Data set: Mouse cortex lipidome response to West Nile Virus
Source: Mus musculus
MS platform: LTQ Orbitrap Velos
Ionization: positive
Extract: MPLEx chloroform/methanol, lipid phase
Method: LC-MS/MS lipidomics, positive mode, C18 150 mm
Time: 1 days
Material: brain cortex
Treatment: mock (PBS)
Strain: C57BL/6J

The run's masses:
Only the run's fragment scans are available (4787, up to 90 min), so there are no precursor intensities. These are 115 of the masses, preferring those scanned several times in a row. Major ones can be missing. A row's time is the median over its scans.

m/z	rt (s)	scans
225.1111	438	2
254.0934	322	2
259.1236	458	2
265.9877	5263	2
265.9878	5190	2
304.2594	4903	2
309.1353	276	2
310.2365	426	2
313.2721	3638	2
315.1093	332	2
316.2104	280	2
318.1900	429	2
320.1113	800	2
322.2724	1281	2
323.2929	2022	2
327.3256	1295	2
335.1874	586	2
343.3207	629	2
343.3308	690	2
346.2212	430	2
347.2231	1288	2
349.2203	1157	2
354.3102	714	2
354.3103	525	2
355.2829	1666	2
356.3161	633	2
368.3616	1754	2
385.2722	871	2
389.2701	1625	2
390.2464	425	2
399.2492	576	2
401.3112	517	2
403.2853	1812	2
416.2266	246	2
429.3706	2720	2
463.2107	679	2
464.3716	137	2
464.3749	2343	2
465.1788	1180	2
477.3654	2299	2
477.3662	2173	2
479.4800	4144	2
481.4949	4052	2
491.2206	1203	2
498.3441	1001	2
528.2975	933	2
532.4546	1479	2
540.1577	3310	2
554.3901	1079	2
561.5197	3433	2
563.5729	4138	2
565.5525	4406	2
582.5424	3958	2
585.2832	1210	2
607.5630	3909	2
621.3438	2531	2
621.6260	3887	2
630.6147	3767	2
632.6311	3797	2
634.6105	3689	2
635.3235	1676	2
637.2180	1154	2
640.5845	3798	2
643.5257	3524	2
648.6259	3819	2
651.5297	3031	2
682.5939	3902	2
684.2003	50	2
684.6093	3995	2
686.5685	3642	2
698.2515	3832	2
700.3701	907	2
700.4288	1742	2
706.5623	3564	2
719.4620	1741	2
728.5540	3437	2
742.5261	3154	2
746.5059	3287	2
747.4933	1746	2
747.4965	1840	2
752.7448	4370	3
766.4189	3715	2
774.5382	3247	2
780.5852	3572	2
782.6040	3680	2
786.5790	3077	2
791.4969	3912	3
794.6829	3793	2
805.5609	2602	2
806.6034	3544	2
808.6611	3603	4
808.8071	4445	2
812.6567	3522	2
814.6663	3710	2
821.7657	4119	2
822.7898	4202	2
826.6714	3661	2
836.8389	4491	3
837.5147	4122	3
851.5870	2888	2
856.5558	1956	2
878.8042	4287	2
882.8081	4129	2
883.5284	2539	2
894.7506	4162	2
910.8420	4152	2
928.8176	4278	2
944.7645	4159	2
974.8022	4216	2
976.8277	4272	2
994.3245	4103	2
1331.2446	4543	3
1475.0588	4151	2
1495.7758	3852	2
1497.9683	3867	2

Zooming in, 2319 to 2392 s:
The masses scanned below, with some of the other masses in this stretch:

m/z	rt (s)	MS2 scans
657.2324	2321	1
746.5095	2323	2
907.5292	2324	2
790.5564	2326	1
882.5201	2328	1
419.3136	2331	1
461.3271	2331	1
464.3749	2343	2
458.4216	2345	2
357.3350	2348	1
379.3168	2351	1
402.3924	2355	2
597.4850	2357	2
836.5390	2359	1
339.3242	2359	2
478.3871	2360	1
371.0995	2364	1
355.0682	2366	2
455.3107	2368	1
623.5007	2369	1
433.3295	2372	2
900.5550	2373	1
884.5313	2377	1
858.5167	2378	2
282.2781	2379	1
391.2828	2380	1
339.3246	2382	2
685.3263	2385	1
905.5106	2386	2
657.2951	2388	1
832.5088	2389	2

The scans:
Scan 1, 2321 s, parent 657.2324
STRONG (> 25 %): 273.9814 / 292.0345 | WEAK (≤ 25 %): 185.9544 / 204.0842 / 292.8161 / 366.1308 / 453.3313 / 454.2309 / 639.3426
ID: Tentatively 3'-SLN, CC(=O)NC1C(O)OC(CO)C(OC2OC(CO)C(O)C(OC3(C(=O)O)CC(O)C(NC(C)=O)C(C(O)C(O)CO)O3)C2O)C1O or a related isomer (C25H42N2O19, [M+H-H2O]+). Confidence 0.56.
Peaks:
- 366.1308 = C18H22O8+•
- 454.2309 = C22H34N2O8+•

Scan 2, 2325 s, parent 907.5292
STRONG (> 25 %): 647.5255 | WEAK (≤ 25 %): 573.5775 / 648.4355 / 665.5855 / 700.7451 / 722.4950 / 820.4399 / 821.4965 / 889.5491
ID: Best ion formula, uncertain: C49H80O13P+. This scan alone may not settle the call. Confidence 0.72.
Peaks:
- 647.5255 = C40H71O6+
- 665.5855 = C45H77O3+
- 722.4950 = C41H70O10+•
- 821.4965 = C45H74O11P+ (C4H6O2 lost)

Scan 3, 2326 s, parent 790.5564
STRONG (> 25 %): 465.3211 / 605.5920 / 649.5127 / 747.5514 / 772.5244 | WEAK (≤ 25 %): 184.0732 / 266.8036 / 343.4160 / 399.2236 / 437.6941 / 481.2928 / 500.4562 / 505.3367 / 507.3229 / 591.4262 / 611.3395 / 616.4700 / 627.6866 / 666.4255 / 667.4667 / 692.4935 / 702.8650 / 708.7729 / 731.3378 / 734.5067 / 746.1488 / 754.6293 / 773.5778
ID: Best ion formula, uncertain: C42H81NO10P+. Confidence 0.58.
Peaks:
- 184.0732 = C5H15NO4P+
- 465.3211 = C27H45O6+
- 481.2928 = C23H46O8P+
- 616.4700 = C34H67NO6P+
- 649.5127 = C36H74O7P+
- 747.5514 = C41H80O9P+ (HNCO lost)
- 772.5244 = C42H77O10P+•

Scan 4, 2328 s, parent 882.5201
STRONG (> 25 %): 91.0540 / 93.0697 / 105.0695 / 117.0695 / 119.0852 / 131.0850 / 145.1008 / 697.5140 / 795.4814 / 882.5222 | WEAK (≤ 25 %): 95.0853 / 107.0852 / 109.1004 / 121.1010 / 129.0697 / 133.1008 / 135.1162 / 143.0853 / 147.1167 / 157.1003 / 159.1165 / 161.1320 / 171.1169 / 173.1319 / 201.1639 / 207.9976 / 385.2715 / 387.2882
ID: phosphatidylserine; PS 44:11; C50H76NO10P; [M+H]+.
Peaks:
- 91.0540 = C7H7+
- 93.0697 = C7H9+
- 95.0853 = C7H11+
- 105.0695 = C8H9+
- 107.0852 = C8H11+
- 109.1004 = C8H13+
- 117.0695 = C9H9+
- 119.0852 = C9H11+
- 121.1010 = C9H13+
- 129.0697 = C10H9+
- 131.0850 = C10H11+
- 133.1008 = C10H13+
- 135.1162 = C10H15+
- 143.0853 = C11H11+
- 145.1008 = C11H13+
- 147.1167 = C11H15+
- 157.1003 = C12H13+
- 159.1165 = C12H15+
- 161.1320 = C12H17+
- 171.1169 = C13H15+
- 173.1319 = C13H17+
- 201.1639 = C15H21+
- 387.2882 = C25H39O3+
- 882.5222 = precursor

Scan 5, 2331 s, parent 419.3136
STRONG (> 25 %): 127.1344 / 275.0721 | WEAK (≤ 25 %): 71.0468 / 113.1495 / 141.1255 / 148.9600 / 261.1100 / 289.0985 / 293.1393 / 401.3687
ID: Composition C26H43O4+; not identified further. This scan alone may not settle the call. Much of the strong signal is not assigned to this ion.

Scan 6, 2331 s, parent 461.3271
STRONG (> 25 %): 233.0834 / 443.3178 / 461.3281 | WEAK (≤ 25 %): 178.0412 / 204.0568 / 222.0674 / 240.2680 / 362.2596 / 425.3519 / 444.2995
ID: Precursor loses H2O to 443.3178. Ranked ion formulas (unconfirmed): C28H46ClN2O+ 0.39.

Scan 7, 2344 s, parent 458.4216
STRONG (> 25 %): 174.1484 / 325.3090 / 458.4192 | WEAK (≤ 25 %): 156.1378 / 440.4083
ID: Likely formula C27H55NO4 ([M+H]+, ion C27H56NO4+). Confidence 0.94. Likely class: Fatty Acyls.
Peaks:
- 156.1378 = C9H18NO+
- 174.1484 = C9H20NO2+
- 325.3090 = C21H41O2+
- 440.4083 = C27H54NO3+ (H2O lost)
- 458.4192 = precursor
Chance of each structure for C27H55NO4 [M+H]+:
- CCCCCCCCCCCCCCCCCC(=O)OC(C)CN(CC(C)O)CC(C)O (in silico): 0.10
- none of these: 0.90

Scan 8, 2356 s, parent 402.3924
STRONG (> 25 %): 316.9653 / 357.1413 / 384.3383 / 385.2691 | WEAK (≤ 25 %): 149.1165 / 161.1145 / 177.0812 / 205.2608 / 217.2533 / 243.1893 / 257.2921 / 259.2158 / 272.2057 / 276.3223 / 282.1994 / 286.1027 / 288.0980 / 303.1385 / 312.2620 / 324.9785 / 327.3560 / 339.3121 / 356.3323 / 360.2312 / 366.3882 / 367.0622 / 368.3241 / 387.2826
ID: Best ion formula, uncertain: C24H52NO3+. Much of the strong signal is not assigned to this ion.

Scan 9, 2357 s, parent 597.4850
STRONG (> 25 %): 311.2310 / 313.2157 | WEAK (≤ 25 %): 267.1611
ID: Best ion formula, uncertain: C39H65O4+. Confidence 0.55.
Peaks:
- 313.2157 = C21H29O2+
Chance of each structure for C39H64O4 [M+H]+:
- CCC=CCC=CCC=CCC=CCC=CCC=CCCC(=O)OC(CCCCCCCCCCCCCC)CC(=O)O: 0.10
- CCC=CCC=CCC=CCC=CCC=CCC=CCCC(=O)OC(CCCCCCCCCCCCCCC)C(=O)O: 0.06
- none of these: 0.84

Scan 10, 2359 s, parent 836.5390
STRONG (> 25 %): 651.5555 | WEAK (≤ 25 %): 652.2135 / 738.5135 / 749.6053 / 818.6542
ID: Best ion formula, uncertain: C46H79NO10P+. This scan alone may not settle the call. Confidence 0.83.
Peaks:
- 651.5555 = C40H75O6+

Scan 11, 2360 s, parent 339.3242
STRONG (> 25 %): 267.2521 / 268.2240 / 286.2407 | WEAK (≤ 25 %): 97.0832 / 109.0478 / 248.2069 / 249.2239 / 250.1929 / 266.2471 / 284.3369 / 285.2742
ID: Composition C22H43O2+; not identified further. This scan alone may not settle the call. Much of the strong signal is not assigned to this ion.

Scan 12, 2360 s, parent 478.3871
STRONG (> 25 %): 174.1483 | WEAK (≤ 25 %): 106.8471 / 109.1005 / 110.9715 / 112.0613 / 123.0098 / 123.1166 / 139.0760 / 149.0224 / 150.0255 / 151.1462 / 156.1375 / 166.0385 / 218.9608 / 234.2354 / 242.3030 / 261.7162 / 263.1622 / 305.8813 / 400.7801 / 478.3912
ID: Best ion formula, uncertain: C29H52NO4+. This scan alone may not settle the call. Confidence 0.77.
Peaks:
- 109.1005 = C8H13+
- 123.1166 = C9H15+
- 139.0760 = C8H11O2+
- 149.0224 = C8H5O3+
- 156.1375 = C9H18NO+
- 174.1483 = C9H20NO2+
- 263.1622 = C16H23O3+
- 478.3912 = precursor

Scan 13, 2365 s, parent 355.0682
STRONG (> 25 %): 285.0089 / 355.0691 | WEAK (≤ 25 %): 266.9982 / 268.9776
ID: Reads as siloxane background ion. Confidence 0.95.

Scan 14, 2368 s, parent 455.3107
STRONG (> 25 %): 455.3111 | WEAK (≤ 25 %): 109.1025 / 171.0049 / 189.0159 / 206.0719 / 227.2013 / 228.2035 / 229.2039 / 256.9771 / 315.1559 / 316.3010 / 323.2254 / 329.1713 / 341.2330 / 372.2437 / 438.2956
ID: Likely formula C27H44O4 ([M+Na]+, ion C27H44NaO4+). Confidence 0.78. Likely class: Benzene and substituted derivatives.
Peaks:
- 189.0159 = C8H6NaO4+
- 227.2013 = C14H27O2+
- 315.1559 = C17H24NaO4+
- 329.1713 = C18H26NaO4+
- 455.3111 = precursor
Chance of each structure for C27H44O4 [M+Na]+:
- 2-O-decyl 1-O-nonyl benzene-1,2-dicarboxylate, CCCCCCCCCCOC(=O)c1ccccc1C(=O)OCCCCCCCCC: 0.45
- CC(C)CCCCCCCOC(=O)c1ccccc1C(=O)OCCCCCCC(C)C: 0.08
- 2-O-(8-methylnonyl) 1-O-nonyl benzene-1,2-dicarboxylate, CCCCCCCCCOC(=O)c1ccccc1C(=O)OCCCCCCCC(C)C: 0.05
- 1-O-decyl 2-O-(7-methyloctyl) benzene-1,2-dicarboxylate, CCCCCCCCCCOC(=O)c1ccccc1C(=O)OCCCCCCC(C)C: 0.03
- none of these: 0.39

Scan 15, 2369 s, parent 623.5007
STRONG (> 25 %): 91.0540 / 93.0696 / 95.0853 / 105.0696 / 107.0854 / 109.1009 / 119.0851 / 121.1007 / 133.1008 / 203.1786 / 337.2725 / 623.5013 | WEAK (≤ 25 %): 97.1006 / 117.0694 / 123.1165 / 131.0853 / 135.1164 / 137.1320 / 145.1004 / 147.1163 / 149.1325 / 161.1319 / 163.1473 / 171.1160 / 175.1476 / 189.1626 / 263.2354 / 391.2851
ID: Likely formula C41H68O5 ([M+H-H2O]+, ion C41H67O4+). Confidence 0.93. Likely class: Glycerolipids.
Peaks:
- 91.0540 = C7H7+
- 93.0696 = C7H9+
- 95.0853 = C7H11+
- 97.1006 = C7H13+
- 105.0696 = C8H9+
- 107.0854 = C8H11+
- 109.1009 = C8H13+
- 117.0694 = C9H9+
- 119.0851 = C9H11+
- 121.1007 = C9H13+
- 123.1165 = C9H15+
- 131.0853 = C10H11+
- 133.1008 = C10H13+
- 135.1164 = C10H15+
- 137.1320 = C10H17+
- 145.1004 = C11H13+
- 147.1163 = C11H15+
- 149.1325 = C11H17+
- 161.1319 = C12H17+
- 163.1473 = C12H19+
- 171.1160 = C13H15+
- 175.1476 = C13H19+
- 189.1626 = C14H21+
- 203.1786 = C15H23+
- 263.2354 = C18H31O+
- 337.2725 = C21H37O3+
- 391.2851 = C24H39O4+
- 623.5013 = precursor

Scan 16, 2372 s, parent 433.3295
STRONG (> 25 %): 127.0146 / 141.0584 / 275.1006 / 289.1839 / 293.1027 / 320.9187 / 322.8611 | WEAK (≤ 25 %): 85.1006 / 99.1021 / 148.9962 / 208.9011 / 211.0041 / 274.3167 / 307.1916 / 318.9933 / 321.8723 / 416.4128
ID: Appears at about the same time as scan 14, and together they fit one molecule, C27H44O4, as [M+Na]+ there and [M+H]+ here. So this ion is probably C27H45O4+.

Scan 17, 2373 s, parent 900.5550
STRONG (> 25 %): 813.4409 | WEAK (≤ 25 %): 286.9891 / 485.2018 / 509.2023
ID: Best ion formula, uncertain: C47H83NO13P+. Another ion of the same compound would help confirm this.

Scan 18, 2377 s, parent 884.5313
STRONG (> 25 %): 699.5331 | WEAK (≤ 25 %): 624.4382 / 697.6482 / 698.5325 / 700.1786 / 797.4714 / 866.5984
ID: A weak lead: PI 38:6, C47H79O13P, [M+H]+. The selected precursor is its M+1 isotope peak. Confidence 0.60.

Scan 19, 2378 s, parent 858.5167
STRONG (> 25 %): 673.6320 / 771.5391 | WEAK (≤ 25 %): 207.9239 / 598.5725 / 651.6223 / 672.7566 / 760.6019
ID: Composition C46H78NNaO10P+; not identified further. This scan alone may not settle the call. Much of the strong signal is not assigned to this ion.

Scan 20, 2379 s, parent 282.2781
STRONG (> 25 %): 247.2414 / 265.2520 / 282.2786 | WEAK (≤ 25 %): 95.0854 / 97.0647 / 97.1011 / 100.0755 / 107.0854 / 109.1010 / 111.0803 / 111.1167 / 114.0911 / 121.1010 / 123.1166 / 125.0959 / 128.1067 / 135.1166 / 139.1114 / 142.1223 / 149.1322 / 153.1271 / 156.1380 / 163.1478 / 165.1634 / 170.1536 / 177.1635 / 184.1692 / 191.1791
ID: A weak lead: FA 18:1 amide, C18H35NO, [M+H]+. Confidence 0.53.
Peaks:
- 95.0854 = C7H11+
- 97.0647 = C6H9O+
- 97.1011 = C7H13+
- 100.0755 = C5H10NO+
- 107.0854 = C8H11+
- 109.1010 = C8H13+
- 111.0803 = C7H11O+
- 111.1167 = C8H15+
- 114.0911 = C6H12NO+
- 121.1010 = C9H13+
- 123.1166 = C9H15+
- 125.0959 = C8H13O+
- 128.1067 = C7H14NO+
- 135.1166 = C10H15+
- 139.1114 = C9H15O+
- 142.1223 = C8H16NO+
- 149.1322 = C11H17+
- 153.1271 = C10H17O+
- 156.1380 = C9H18NO+
- 165.1634 = C12H21+
- 170.1536 = C10H20NO+
- 184.1692 = C11H22NO+ (C7H14 lost)
- 247.2414 = C18H31+ (H2O + NH3 lost)
- 265.2520 = C18H33O+ (NH3 lost)
- 282.2786 = precursor

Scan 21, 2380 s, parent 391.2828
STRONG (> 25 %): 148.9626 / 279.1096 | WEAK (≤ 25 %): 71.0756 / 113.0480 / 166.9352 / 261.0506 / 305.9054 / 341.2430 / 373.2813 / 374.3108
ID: Best ion formula, uncertain: C24H39O4+. This scan alone may not settle the call. Much of the strong signal is not assigned to this ion.

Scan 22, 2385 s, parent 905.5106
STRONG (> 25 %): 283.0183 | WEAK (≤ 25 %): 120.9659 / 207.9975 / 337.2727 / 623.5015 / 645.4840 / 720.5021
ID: Likely formula C47H79O13P ([M+Na]+, ion C47H79NaO13P+). Confidence 0.98. Likely class: Glycerophospholipids.
Peaks:
- 283.0183 = C6H13NaO9P+
- 337.2727 = C21H37O3+

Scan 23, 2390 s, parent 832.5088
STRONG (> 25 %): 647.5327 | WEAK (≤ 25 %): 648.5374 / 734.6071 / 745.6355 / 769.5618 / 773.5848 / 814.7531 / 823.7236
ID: Composition C46H75NO10P+; not identified further. This scan alone may not settle the call. Confidence 0.92.

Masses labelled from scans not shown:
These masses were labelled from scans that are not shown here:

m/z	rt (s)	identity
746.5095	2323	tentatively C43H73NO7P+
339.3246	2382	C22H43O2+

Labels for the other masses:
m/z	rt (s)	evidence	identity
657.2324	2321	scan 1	tentatively 3'-SLN or an isomer, C25H42N2O19 [M+H-H2O]+
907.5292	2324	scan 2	tentatively C49H80O13P+
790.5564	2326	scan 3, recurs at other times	tentatively C42H81NO10P+ (perhaps background, or a peak's tail)
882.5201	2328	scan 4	PS 44:11, C50H76NO10P [M+H]+
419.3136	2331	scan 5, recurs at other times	probably C26H43O4+ (the spectrum may be mixed) (perhaps background, or a peak's tail)
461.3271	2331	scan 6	no label
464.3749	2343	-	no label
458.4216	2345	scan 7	probably C27H55NO4 [M+H]+
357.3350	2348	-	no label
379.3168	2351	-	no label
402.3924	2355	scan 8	tentatively C24H52NO3+ (the spectrum may be mixed)
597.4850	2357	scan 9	tentatively C39H65O4+
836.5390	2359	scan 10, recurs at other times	tentatively C46H79NO10P+ (perhaps background, or a peak's tail)
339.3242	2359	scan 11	probably C22H43O2+ (the spectrum may be mixed)
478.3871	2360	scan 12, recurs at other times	tentatively C29H52NO4+ (perhaps background, or a peak's tail)
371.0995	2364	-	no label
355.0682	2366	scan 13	probably a siloxane background ion
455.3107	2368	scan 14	probably C27H44O4 [M+Na]+
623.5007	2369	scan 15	probably C41H68O5 [M+H-H2O]+
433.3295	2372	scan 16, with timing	probably [M+H]+ of the molecule that gives 455.3107 (C27H44O4)
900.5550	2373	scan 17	tentatively C47H83NO13P+
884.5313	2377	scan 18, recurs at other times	perhaps an isotope peak of C47H80O13P+ (perhaps background, or a peak's tail)
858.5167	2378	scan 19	probably C46H78NNaO10P+ (the spectrum may be mixed)
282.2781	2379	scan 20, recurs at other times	tentatively FA 18:1 amide, C18H35NO [M+H]+, usually a lab contaminant (perhaps background, or a peak's tail)
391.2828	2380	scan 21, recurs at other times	tentatively C24H39O4+ (the spectrum may be mixed) (perhaps background, or a peak's tail)
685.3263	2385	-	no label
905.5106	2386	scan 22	probably C47H79O13P [M+Na]+
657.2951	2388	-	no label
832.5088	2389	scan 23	probably C46H75NO10P+

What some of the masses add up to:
- At 2368 s, 2 masses probably come from one molecule, C27H44O4: 455.3107 [M+Na]+ and 433.3295 [M+H]+.